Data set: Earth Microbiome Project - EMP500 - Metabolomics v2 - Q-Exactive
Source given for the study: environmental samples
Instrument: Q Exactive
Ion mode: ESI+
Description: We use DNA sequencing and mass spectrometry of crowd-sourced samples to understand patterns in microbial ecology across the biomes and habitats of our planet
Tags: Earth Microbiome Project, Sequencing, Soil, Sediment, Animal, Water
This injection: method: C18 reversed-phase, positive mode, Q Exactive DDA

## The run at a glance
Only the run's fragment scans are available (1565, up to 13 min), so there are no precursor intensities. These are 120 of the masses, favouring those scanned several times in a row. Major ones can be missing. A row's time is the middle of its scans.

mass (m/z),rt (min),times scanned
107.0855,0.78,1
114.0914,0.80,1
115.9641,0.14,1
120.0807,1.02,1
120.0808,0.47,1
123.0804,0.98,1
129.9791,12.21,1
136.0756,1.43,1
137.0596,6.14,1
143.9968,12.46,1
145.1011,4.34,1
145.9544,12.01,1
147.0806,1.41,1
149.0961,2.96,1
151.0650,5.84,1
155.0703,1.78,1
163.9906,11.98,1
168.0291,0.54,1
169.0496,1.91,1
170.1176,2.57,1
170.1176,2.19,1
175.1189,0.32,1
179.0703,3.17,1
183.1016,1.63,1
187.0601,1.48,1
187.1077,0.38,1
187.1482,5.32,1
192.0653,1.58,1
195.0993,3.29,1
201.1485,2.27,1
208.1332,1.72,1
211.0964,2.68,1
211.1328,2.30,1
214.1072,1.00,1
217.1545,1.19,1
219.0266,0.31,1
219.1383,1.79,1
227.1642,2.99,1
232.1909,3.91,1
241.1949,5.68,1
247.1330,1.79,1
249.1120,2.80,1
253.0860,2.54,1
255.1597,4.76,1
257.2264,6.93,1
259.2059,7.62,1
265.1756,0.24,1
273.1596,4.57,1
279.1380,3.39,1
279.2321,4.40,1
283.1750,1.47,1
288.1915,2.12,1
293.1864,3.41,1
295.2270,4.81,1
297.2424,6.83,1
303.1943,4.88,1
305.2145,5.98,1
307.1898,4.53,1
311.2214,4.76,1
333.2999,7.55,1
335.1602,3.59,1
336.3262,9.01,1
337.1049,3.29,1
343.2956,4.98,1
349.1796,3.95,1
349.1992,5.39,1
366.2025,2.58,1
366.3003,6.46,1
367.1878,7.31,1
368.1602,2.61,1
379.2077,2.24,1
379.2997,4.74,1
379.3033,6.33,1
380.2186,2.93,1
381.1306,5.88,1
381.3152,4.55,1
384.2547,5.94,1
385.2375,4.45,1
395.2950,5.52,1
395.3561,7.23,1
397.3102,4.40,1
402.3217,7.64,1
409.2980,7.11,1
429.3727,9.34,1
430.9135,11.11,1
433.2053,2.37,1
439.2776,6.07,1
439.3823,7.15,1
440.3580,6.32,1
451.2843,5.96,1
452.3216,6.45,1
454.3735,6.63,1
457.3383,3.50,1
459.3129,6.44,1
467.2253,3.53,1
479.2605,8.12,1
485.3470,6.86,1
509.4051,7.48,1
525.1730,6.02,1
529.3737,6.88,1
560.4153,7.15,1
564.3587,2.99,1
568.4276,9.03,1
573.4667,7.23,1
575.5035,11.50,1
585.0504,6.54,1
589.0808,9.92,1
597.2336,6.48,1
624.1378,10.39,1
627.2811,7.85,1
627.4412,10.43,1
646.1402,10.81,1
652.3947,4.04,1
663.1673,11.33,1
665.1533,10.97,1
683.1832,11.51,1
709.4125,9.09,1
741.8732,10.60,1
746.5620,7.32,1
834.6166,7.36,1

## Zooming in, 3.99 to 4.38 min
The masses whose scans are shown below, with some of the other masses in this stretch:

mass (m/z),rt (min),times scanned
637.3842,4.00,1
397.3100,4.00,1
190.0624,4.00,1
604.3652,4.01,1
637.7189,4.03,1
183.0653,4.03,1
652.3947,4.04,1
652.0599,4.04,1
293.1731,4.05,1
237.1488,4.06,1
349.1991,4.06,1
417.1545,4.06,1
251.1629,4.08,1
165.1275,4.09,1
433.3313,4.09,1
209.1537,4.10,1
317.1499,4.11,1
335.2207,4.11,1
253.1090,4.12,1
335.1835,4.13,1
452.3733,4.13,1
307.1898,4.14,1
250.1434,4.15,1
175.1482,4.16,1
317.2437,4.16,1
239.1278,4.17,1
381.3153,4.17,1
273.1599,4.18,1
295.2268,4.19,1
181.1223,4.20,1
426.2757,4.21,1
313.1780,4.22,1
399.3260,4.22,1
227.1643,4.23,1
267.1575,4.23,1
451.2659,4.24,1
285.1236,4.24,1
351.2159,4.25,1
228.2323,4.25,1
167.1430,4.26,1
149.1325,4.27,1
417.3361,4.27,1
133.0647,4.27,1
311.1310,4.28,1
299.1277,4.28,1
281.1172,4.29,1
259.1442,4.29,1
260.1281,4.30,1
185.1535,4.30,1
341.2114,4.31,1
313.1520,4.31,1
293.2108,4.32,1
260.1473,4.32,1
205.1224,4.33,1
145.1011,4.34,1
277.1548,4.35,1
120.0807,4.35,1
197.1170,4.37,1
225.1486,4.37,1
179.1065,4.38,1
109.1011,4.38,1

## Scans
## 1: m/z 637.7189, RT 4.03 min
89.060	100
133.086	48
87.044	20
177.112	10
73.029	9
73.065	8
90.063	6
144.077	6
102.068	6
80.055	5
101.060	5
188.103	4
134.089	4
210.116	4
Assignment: Fragments with one fitting formula: 144.077 C5H10N3O2+, 133.086 C6H13O3+, 89.060 C4H9O2+, 87.044 C4H7O2+, 73.065 C4H9O+, 73.029 C3H5O2+. Possible markers: 133.086 (polyethylene glycol unit), 89.060 (polyethylene glycol unit). No confident formula. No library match.

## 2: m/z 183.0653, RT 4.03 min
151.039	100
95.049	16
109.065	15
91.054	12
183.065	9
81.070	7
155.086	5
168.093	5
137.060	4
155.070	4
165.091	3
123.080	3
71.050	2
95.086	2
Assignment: Composition C9H11O4+; not identified further. Estimated probability 1.00. Class: Benzene and substituted derivatives.
Annotated peaks: 183.065 C9H11O4+ (precursor); 151.039 C8H7O3+ (CH4O lost); 109.065 C7H9O+ (C2H2O3 lost); 95.049 C6H7O+ (C3H4O3 lost); 91.054 C7H7+ (C2H4O4 lost); 81.070 C6H9+

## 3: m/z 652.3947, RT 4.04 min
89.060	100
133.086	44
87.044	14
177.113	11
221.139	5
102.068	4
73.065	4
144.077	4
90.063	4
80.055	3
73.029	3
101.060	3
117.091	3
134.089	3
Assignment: Fragments with one fitting formula: 133.086 C6H13O3+, 89.060 C4H9O2+, 87.044 C4H7O2+. Possible markers: 133.086 (polyethylene glycol unit), 89.060 (polyethylene glycol unit). No confident formula. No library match.

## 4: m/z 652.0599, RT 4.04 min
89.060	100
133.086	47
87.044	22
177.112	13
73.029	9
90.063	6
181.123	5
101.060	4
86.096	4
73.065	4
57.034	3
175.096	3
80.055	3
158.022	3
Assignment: Fragments with one fitting formula: 133.086 C6H13O3+, 89.060 C4H9O2+, 87.044 C4H7O2+, 73.029 C3H5O2+. Possible markers: 133.086 (polyethylene glycol unit), 89.060 (polyethylene glycol unit). No confident formula. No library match.

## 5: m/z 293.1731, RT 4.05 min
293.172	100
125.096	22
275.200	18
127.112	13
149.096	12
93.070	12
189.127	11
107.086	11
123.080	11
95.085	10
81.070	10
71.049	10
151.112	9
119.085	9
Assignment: Likely formula C15H26O4 ([M+Na]+, ion C15H26NaO4+). This scan alone may not settle the call. Estimated probability 0.74.
Annotated peaks: 293.172 C15H26NaO4+ (precursor); 189.127 C13H17O+; 151.112 C10H15O+; 149.096 C10H13O+; 127.112 C8H15O+; 125.096 C8H13O+; 123.080 C8H11O+; 119.085 C9H11+; 107.086 C8H11+; 95.085 C7H11+; 93.070 C7H9+; 81.070 C6H9+; 71.049 C4H7O+

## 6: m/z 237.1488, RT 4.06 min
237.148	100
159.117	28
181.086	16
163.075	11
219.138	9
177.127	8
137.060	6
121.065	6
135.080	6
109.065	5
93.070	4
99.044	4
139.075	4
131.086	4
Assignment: Likely formula C14H20O3 ([M+H]+, ion C14H21O3+). Estimated probability 0.90.
Annotated peaks: 237.148 C14H21O3+ (precursor); 219.138 C14H19O2+ (H2O lost); 181.086 C10H13O3+ (C4H8 lost); 177.127 C12H17O+ (C2H4O2 lost); 163.075 C10H11O2+ (C4H10O lost); 159.117 C12H15+ (C2H6O3 lost); 139.075 C8H11O2+ (C6H10O lost); 137.060 C8H9O2+; 135.080 C9H11O+; 131.086 C10H11+; 121.065 C8H9O+; 109.065 C7H9O+; 99.044 C5H7O2+; 93.070 C7H9+

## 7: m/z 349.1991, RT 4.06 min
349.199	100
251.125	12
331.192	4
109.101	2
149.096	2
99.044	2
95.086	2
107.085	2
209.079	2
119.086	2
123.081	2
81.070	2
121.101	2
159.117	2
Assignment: Tentative composition C18H30NaO5+. This scan alone may not settle the call. Estimated probability 0.74.
Annotated peaks: 349.199 C18H30NaO5+ (precursor); 251.125 C12H20NaO4+ (C6H10O lost); 209.079 C9H14NaO4+; 159.117 C12H15+; 149.096 C10H13O+; 123.081 C8H11O+; 121.101 C9H13+; 119.086 C9H11+; 109.101 C8H13+; 107.085 C8H11+; 99.044 C5H7O2+; 95.086 C7H11+; 81.070 C6H9+

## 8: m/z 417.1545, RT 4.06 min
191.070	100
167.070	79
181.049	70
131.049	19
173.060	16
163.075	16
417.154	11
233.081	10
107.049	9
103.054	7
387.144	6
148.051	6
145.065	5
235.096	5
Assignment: Composition C22H25O8+; not identified further. Estimated probability 0.97. Class: Furanoid lignans.
Annotated peaks: 417.154 C22H25O8+ (precursor); 387.144 C21H23O7+ (CH2O lost); 235.096 C13H15O4+; 233.081 C13H13O4+; 191.070 C11H11O3+; 181.049 C9H9O4+; 173.060 C11H9O2+; 167.070 C9H11O3+; 163.075 C10H11O2+; 145.065 C10H9O+; 131.049 C9H7O+; 107.049 C7H7O+; 103.054 C8H7+

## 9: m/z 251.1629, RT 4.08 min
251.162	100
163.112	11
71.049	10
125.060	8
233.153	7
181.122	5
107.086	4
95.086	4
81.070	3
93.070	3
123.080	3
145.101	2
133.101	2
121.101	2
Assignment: Losses from the precursor: H2O to 233.153. Fragments with one fitting formula: 163.112 C11H15O+, 145.101 C11H13+, 133.101 C10H13+, 125.060 C7H9O2+, 123.080 C8H11O+, 121.101 C9H13+, 107.086 C8H11+, 95.086 C7H11+, 93.070 C7H9+, 81.070 C6H9+, 71.049 C4H7O+. No confident formula. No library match.

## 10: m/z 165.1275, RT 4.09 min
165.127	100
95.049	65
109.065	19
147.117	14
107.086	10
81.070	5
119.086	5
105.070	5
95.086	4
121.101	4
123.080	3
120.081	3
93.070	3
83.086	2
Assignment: Composition C11H17O+; not identified further. Estimated probability 1.00.
Annotated peaks: 165.127 C11H17O+ (precursor); 147.117 C11H15+ (H2O lost); 123.080 C8H11O+ (C3H6 lost); 121.101 C9H13+ (C2H4O lost); 119.086 C9H11+ (C2H6O lost); 109.065 C7H9O+ (C4H8 lost); 107.086 C8H11+ (C3H6O lost); 105.070 C8H9+ (C3H8O lost); 95.086 C7H11+ (C4H6O lost); 95.049 C6H7O+ (C5H10 lost); 93.070 C7H9+ (C4H8O lost); 81.070 C6H9+ (C5H8O lost)

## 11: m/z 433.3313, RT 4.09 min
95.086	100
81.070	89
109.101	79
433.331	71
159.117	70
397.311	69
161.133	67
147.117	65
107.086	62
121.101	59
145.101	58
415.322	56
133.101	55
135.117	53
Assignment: Composition C27H45O4+; not identified further. Estimated probability 1.00. Class: Steroids and steroid derivatives.
Annotated peaks: 433.331 C27H45O4+ (precursor); 415.322 C27H43O3+ (H2O lost); 397.311 C27H41O2+ (2 H2O lost); 161.133 C12H17+; 159.117 C12H15+; 147.117 C11H15+; 145.101 C11H13+; 135.117 C10H15+; 133.101 C10H13+; 121.101 C9H13+; 109.101 C8H13+; 107.086 C8H11+; 95.086 C7H11+; 81.070 C6H9+
Structure candidates for C27H44O4 [M+H]+, most likely first: Calcitetrol, C=C1C(=CC=C2CCCC3(C)C2CCC3C(C)CCC(O)C(C)(C)O)CC(O)CC1O: 0.14; none of these: 0.86

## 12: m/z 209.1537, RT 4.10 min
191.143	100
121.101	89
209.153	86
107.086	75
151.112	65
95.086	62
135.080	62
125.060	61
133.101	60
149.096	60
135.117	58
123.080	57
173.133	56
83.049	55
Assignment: Composition C13H21O2+; not identified further. Estimated probability 1.00.
Annotated peaks: 209.153 C13H21O2+ (precursor); 191.143 C13H19O+ (H2O lost); 173.133 C13H17+ (2 H2O lost); 151.112 C10H15O+ (C3H6O lost); 149.096 C10H13O+ (C3H8O lost); 135.117 C10H15+ (C3H6O2 lost); 135.080 C9H11O+ (C4H10O lost); 133.101 C10H13+ (C3H8O2 lost); 125.060 C7H9O2+ (C6H12 lost); 123.080 C8H11O+ (C5H10O lost); 121.101 C9H13+ (C4H8O2 lost); 107.086 C8H11+; 95.086 C7H11+; 83.049 C5H7O+

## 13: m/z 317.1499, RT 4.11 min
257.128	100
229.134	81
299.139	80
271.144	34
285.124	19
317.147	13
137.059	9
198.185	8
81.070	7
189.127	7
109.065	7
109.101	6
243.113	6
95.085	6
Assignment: Tentative composition C17H21N2O4+. Estimated probability 0.53.
Annotated peaks: 317.147 C17H21N2O4+ (precursor); 299.139 C17H19N2O3+ (H2O lost); 285.124 C16H17N2O3+ (CH4O lost); 271.144 C16H19N2O2+ (CH2O2 lost); 257.128 C15H17N2O2+ (C2H4O2 lost); 243.113 C14H15N2O2+ (C3H6O2 lost); 229.134 C14H17N2O+ (C3H4O3 lost); 189.127 C13H17O+; 137.059 C8H9O2+; 109.101 C8H13+; 109.065 C7H9O+; 95.085 C7H11+; 81.070 C6H9+

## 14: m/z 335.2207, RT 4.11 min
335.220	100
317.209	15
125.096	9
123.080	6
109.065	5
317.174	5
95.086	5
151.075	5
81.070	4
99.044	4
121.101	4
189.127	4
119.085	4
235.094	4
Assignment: Composition C20H31O4+; not identified further. Estimated probability 1.00.
Annotated peaks: 335.220 C20H31O4+ (precursor); 189.127 C13H17O+; 151.075 C9H11O2+; 125.096 C8H13O+; 123.080 C8H11O+; 121.101 C9H13+; 119.085 C9H11+; 109.065 C7H9O+; 99.044 C5H7O2+; 95.086 C7H11+; 81.070 C6H9+

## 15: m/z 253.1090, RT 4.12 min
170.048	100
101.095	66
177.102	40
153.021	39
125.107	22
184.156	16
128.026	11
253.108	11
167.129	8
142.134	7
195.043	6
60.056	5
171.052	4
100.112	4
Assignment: Fragments with one fitting formula: 125.107 C7H13N2+. Tentative formulas, best first: C14H13N4O+, score 0.22. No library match.

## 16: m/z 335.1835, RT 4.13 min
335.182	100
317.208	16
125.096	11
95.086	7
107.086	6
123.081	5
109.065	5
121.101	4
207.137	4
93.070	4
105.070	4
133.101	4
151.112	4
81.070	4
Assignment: Tentative composition C17H28NaO5+. Another ion of the same compound would help confirm this. Estimated probability 0.88.
Annotated peaks: 335.182 C17H28NaO5+ (precursor); 207.137 C13H19O2+; 151.112 C10H15O+; 133.101 C10H13+; 125.096 C8H13O+; 123.081 C8H11O+; 121.101 C9H13+; 109.065 C7H9O+; 107.086 C8H11+; 105.070 C8H9+; 95.086 C7H11+; 93.070 C7H9+; 81.070 C6H9+

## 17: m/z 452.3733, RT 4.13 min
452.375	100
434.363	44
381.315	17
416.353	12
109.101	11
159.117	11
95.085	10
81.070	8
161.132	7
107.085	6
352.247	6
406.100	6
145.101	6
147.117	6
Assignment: Composition C27H50NO4+; not identified further. Estimated probability 0.99. Class: Steroids and steroid derivatives.
Annotated peaks: 452.375 C27H50NO4+ (precursor); 434.363 C27H48NO3+ (H2O lost); 416.353 C27H46NO2+ (2 H2O lost); 381.315 C27H41O+; 161.132 C12H17+; 159.117 C12H15+; 147.117 C11H15+; 145.101 C11H13+; 109.101 C8H13+; 107.085 C8H11+; 95.085 C7H11+; 81.070 C6H9+

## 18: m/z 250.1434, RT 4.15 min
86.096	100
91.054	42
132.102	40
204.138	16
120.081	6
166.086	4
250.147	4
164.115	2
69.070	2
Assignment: Composition C14H20NO3+; not identified further. Estimated probability 1.00. Class: Carboxylic acids and derivatives.
Annotated peaks: 250.147 C14H20NO3+ (precursor); 204.138 C13H18NO+ (CH2O2 lost); 132.102 C6H14NO2+; 120.081 C8H10N+; 91.054 C7H7+; 86.096 C5H12N+

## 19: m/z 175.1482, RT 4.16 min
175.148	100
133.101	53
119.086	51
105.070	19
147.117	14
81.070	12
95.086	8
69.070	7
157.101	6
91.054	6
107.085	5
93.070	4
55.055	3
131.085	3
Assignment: Composition C13H19+; not identified further. Estimated probability 1.00.
Annotated peaks: 175.148 C13H19+ (precursor); 147.117 C11H15+ (C2H4 lost); 133.101 C10H13+ (C3H6 lost); 131.085 C10H11+ (C3H8 lost); 119.086 C9H11+ (C4H8 lost); 107.085 C8H11+ (C5H8 lost); 105.070 C8H9+ (C5H10 lost); 95.086 C7H11+ (C6H8 lost); 93.070 C7H9+ (C6H10 lost); 91.054 C7H7+ (C6H12 lost); 81.070 C6H9+ (C7H10 lost); 69.070 C5H9+; 55.055 C4H7+
Structure candidates for C13H20O [M+H-H2O]+, most likely first: 2,5,5-trimethyl-1,3,6,7-tetrahydronaphthalen-2-ol, CC1(O)CC=C2C(=CCCC2(C)C)C1: 0.12; CC1=CC2=CC(O)CC(C)(C)C2CC1 (in silico): 0.03; none of these: 0.85

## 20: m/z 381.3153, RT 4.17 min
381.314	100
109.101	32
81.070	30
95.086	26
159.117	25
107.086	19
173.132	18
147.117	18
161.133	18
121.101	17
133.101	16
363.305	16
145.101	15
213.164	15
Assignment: Level 3: related to the [M+H-H2O]+ ion of 24-oxocholesterol (LMST01010133), CC(C)C(=O)CCC(C)C1CCC2C3CC=C4CC(O)CCC4(C)C3CCC12C, with -H2 (-2.0157 Da). That gives C27H41O+. The scaffold is a hypothesis.
Annotated peaks: 381.314 C27H41O+ (precursor); 363.305 C27H39+ (H2O lost); 213.164 C16H21+; 173.132 C13H17+; 161.133 C12H17+; 159.117 C12H15+; 147.117 C11H15+; 145.101 C11H13+; 133.101 C10H13+; 121.101 C9H13+; 109.101 C8H13+; 107.086 C8H11+; 95.086 C7H11+; 81.070 C6H9+

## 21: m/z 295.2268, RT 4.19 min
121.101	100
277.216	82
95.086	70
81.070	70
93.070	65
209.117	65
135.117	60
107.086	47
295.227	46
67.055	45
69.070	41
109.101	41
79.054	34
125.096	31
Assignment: Composition C18H31O3+; not identified further. Estimated probability 1.00.
Annotated peaks: 295.227 C18H31O3+ (precursor); 277.216 C18H29O2+ (H2O lost); 209.117 C12H17O3+ (C6H14 lost); 135.117 C10H15+; 125.096 C8H13O+; 121.101 C9H13+; 109.101 C8H13+; 107.086 C8H11+; 95.086 C7H11+; 93.070 C7H9+; 81.070 C6H9+; 79.054 C6H7+; 69.070 C5H9+; 67.055 C5H7+

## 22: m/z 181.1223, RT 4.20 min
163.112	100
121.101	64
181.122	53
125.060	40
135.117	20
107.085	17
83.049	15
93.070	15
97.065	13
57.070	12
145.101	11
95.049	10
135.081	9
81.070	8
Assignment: Composition C11H17O2+; not identified further. Estimated probability 1.00.
Annotated peaks: 181.122 C11H17O2+ (precursor); 163.112 C11H15O+ (H2O lost); 145.101 C11H13+ (2 H2O lost); 135.117 C10H15+ (CH2O2 lost); 135.081 C9H11O+ (C2H6O lost); 125.060 C7H9O2+ (C4H8 lost); 121.101 C9H13+ (C2H4O2 lost); 107.085 C8H11+ (C3H6O2 lost); 97.065 C6H9O+ (C5H8O lost); 95.049 C6H7O+ (C5H10O lost); 93.070 C7H9+ (C4H8O2 lost); 83.049 C5H7O+ (C6H10O lost); 81.070 C6H9+; 57.070 C4H9+

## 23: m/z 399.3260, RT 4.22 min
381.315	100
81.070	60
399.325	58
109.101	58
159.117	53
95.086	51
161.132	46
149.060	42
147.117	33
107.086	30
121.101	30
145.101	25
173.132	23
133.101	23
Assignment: Composition C27H43O2+; not identified further. Estimated probability 1.00. Class: Steroids and steroid derivatives.
Annotated peaks: 399.325 C27H43O2+ (precursor); 381.315 C27H41O+ (H2O lost); 173.132 C13H17+; 161.132 C12H17+; 159.117 C12H15+; 149.060 C9H9O2+; 147.117 C11H15+; 145.101 C11H13+; 133.101 C10H13+; 121.101 C9H13+; 109.101 C8H13+; 107.086 C8H11+; 95.086 C7H11+; 81.070 C6H9+

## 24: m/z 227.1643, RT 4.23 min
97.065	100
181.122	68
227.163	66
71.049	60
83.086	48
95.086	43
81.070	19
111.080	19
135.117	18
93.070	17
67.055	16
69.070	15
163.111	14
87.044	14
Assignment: Composition C13H23O3+; not identified further. Estimated probability 0.99.
Annotated peaks: 227.163 C13H23O3+ (precursor); 181.122 C11H17O2+ (C2H6O lost); 163.111 C11H15O+; 135.117 C10H15+ (C3H8O3 lost); 111.080 C7H11O+; 97.065 C6H9O+; 95.086 C7H11+; 93.070 C7H9+; 87.044 C4H7O2+; 83.086 C6H11+; 81.070 C6H9+; 71.049 C4H7O+; 69.070 C5H9+; 67.055 C5H7+

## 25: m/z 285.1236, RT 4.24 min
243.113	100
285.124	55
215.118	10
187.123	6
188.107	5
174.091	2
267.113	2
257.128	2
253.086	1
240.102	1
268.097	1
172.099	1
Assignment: Likely formula C16H16N2O3 ([M+H]+, ion C16H17N2O3+). Estimated probability 0.89.
Annotated peaks: 285.124 C16H17N2O3+ (precursor); 243.113 C14H15N2O2+ (C2H2O lost); 215.118 C13H15N2O+ (C3H2O2 lost); 188.107 C12H14NO+ (C4H3NO2 lost); 187.123 C12H15N2+ (C4H2O3 lost)

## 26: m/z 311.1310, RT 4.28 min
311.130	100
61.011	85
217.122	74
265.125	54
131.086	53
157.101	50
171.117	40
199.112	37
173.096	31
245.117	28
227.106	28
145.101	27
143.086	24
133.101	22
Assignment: Tentative composition C16H23O4S+. Estimated probability 0.53.
Annotated peaks: 311.130 C16H23O4S+ (precursor); 265.125 C15H21O2S+ (CH2O2 lost); 245.117 C15H17O3+; 227.106 C15H15O2+; 217.122 C14H17O2+ (C2H6O2S lost); 199.112 C14H15O+; 173.096 C12H13O+; 171.117 C13H15+; 157.101 C12H13+; 145.101 C11H13+; 143.086 C11H11+; 133.101 C10H13+; 131.086 C10H11+; 61.011 C2H5S+

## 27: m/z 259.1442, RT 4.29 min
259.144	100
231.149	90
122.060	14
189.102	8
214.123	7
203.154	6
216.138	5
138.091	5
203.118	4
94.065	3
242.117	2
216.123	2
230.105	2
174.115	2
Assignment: Composition C15H19N2O2+; not identified further. Estimated probability 1.00.
Annotated peaks: 259.144 C15H19N2O2+ (precursor); 231.149 C14H19N2O+ (CO lost); 216.138 C14H18NO+ (HNCO lost); 214.123 C14H16NO+ (CH3NO lost); 203.154 C13H19N2+ (C2O2 lost); 203.118 C12H15N2O+ (C3H4O lost); 189.102 C11H13N2O+ (C4H6O lost); 138.091 C8H12NO+; 122.060 C7H8NO+

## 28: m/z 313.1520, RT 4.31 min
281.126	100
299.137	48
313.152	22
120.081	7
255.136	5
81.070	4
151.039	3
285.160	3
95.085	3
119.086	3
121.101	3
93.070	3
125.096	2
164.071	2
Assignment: Tentative composition C16H22N2NaO3+. Estimated probability 0.79.
Annotated peaks: 313.152 C16H22N2NaO3+ (precursor); 299.137 C15H20N2NaO3+ (CH2 lost); 281.126 C15H18N2NaO2+ (CH4O lost); 255.136 C15H20NaO2+ (CH2N2O lost); 120.081 C8H10N+

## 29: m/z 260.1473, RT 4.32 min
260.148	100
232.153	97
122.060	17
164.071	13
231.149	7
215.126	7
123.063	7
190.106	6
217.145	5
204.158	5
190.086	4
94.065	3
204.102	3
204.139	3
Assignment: Tentative composition C15H19N2O2+. The selected precursor is its M+1 isotope peak.

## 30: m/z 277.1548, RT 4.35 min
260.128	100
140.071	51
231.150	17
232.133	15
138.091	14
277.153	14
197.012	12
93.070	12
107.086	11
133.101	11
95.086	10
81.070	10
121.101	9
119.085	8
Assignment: Composition C15H21N2O3+; not identified further. Estimated probability 0.99.
Annotated peaks: 277.153 C15H21N2O3+ (precursor); 260.128 C15H18NO3+ (NH3 lost); 232.133 C14H18NO2+ (CH3NO lost); 140.071 C7H10NO2+; 138.091 C8H12NO+; 133.101 C10H13+; 121.101 C9H13+; 119.085 C9H11+; 107.086 C8H11+; 95.086 C7H11+; 93.070 C7H9+; 81.070 C6H9+

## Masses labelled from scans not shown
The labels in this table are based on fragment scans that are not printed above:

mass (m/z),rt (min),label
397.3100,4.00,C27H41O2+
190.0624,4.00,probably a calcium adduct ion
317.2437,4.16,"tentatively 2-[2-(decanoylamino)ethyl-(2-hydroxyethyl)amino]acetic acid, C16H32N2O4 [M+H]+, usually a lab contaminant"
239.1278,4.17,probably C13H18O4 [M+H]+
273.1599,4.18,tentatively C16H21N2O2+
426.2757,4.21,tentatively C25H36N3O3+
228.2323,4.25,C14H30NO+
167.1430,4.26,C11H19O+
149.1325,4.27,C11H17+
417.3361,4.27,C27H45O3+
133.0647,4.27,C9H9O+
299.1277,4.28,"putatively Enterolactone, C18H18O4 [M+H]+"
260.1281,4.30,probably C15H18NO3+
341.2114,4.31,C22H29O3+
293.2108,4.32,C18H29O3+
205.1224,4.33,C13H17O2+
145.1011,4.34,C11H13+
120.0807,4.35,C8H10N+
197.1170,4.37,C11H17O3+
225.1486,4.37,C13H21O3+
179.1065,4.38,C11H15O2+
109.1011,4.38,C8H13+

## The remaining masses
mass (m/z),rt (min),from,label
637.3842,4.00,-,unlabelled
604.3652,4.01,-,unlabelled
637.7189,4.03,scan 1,unlabelled
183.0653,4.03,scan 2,C9H11O4+
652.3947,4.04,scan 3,unlabelled
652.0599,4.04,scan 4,unlabelled
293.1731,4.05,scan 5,probably C15H26O4 [M+Na]+
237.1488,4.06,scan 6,probably C14H20O3 [M+H]+
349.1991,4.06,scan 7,tentatively C18H30NaO5+
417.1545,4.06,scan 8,C22H25O8+
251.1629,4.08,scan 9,unlabelled
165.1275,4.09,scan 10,C11H17O+
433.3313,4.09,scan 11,C27H45O4+
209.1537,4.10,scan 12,C13H21O2+
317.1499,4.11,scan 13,tentatively C17H21N2O4+
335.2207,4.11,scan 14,C20H31O4+
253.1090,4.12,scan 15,unlabelled
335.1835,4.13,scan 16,tentatively C17H28NaO5+
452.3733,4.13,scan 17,C27H50NO4+
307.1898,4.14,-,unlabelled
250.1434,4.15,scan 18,C14H20NO3+
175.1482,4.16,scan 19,C13H19+
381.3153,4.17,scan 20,C27H41O+
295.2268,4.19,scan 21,C18H31O3+
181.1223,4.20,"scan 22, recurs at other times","C11H17O2+ (perhaps background, or a peak's tail)"
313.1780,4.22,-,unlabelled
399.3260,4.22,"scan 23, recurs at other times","C27H43O2+ (perhaps background, or a peak's tail)"
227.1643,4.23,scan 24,C13H23O3+
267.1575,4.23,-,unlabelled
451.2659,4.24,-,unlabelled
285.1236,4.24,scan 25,probably C16H16N2O3 [M+H]+
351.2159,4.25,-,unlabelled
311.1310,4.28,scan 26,tentatively C16H23O4S+
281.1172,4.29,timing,probably [M+H-H2O]+ of the molecule that gives 299.1277 (putatively Enterolactone)
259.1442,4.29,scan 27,C15H19N2O2+
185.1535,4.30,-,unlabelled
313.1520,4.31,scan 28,tentatively C16H22N2NaO3+
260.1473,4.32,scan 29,perhaps an isotope peak of C15H19N2O2+
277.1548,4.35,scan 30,C15H21N2O3+

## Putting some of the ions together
- At 4.28 min, 2 masses probably come from one molecule, putatively Enterolactone (C18H18O4): 299.1277 [M+H]+ and 281.1172 [M+H-H2O]+.